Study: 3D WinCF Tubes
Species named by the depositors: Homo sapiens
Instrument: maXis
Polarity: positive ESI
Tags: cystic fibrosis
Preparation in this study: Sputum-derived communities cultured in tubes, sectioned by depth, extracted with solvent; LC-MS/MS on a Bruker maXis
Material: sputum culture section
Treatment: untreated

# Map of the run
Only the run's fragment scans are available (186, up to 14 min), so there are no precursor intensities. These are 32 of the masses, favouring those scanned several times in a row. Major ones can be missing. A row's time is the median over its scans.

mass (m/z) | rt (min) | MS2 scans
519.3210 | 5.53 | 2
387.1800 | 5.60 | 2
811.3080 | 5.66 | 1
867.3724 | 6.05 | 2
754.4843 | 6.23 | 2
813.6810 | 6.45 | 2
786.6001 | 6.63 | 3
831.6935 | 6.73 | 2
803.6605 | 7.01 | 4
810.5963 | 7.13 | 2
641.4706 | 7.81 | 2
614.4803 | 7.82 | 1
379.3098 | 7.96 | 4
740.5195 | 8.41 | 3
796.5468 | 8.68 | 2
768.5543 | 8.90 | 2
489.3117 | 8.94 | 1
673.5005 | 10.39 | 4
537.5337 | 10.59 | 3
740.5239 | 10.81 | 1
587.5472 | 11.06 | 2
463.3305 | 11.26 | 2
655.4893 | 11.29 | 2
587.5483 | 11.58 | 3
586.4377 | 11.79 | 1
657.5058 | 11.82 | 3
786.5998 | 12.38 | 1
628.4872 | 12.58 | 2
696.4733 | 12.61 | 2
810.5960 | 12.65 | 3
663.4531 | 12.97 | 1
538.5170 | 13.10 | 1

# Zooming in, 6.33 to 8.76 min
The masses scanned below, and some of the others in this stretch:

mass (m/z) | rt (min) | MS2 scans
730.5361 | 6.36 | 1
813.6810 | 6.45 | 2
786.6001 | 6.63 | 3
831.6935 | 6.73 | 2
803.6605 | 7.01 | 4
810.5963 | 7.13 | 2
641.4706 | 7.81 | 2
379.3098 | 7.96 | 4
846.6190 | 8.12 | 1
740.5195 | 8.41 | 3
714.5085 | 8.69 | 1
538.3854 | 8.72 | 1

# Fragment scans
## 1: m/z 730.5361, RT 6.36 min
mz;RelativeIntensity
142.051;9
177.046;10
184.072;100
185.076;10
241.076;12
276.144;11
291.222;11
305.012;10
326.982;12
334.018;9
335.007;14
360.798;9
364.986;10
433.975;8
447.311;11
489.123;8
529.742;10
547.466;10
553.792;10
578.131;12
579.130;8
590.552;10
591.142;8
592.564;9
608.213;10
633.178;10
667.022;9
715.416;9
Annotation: PC 32:2, C40H76NO8P, [M+H]+; phosphatidylcholine by its class-specific fragments.
Fragment ions:
- 592.564 C38H74NO3+
- 142.051 C6H8NO3+

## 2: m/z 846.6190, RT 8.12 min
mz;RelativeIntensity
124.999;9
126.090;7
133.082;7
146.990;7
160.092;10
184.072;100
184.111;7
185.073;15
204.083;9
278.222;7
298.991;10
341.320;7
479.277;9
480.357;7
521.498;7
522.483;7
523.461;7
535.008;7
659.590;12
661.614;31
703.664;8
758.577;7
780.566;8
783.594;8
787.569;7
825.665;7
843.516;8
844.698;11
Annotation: PS 40:1, C46H88NO10P, [M+H]+; phosphatidylserine by its class-specific fragments.
Fragment ions:
- 780.566 C41H83NO10P+
- 661.614 C43H81O4+
- 522.483 C33H64NO3+
- 480.357 C28H51NO3P+
- 479.277 C23H44O8P+
- 341.320 C25H41+
- 184.111 C13H14N+
- 126.090 C7H12NO+

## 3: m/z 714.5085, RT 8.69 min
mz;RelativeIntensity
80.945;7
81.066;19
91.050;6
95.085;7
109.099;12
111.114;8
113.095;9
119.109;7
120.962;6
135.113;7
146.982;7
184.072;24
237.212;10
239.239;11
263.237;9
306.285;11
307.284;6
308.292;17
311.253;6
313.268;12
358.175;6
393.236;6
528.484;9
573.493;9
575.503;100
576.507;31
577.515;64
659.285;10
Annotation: The ion is C39H73NO8P+. Estimated probability 0.95. Class: Glycerophospholipids.
Fragment ions:
- 577.515 C37H69O4+
- 575.503 C37H67O4+
- 393.236 C19H38O6P+
- 358.175 C17H29NO5P+
- 308.292 C20H38NO+
- 263.237 C18H31O+
- 113.095 C7H13O+
- 109.099 C8H13+
- 95.085 C7H11+

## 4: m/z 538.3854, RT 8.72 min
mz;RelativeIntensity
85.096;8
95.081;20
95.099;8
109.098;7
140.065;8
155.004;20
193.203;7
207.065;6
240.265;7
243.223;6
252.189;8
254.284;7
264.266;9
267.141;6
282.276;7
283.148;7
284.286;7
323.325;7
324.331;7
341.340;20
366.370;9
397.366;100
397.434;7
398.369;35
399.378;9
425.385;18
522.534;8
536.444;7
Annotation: Fragments are those of a lysophosphatidylethanolamine. Mass fits LPE 22:0, C27H56NO7P, as [M+H]+.
Fragment ions:
- 397.366 C25H49O3+
- 366.370 C24H48NO+
- 341.340 C22H45O2+
- 264.266 C18H34N+
- 254.284 C17H36N+
- 207.065 C11H11O4+

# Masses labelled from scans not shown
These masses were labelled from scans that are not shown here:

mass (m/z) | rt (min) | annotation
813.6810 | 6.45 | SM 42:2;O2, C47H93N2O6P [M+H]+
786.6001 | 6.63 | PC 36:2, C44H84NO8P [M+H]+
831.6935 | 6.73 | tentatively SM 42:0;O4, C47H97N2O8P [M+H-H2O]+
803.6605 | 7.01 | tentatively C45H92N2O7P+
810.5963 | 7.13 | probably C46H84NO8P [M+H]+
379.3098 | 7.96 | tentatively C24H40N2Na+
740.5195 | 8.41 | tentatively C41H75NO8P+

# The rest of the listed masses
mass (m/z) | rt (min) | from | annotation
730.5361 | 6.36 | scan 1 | PC 32:2, C40H76NO8P [M+H]+
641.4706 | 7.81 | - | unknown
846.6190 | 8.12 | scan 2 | PS 40:1, C46H88NO10P [M+H]+
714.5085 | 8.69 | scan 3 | C39H73NO8P+
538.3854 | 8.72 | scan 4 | LPE 22:0, C27H56NO7P [M+H]+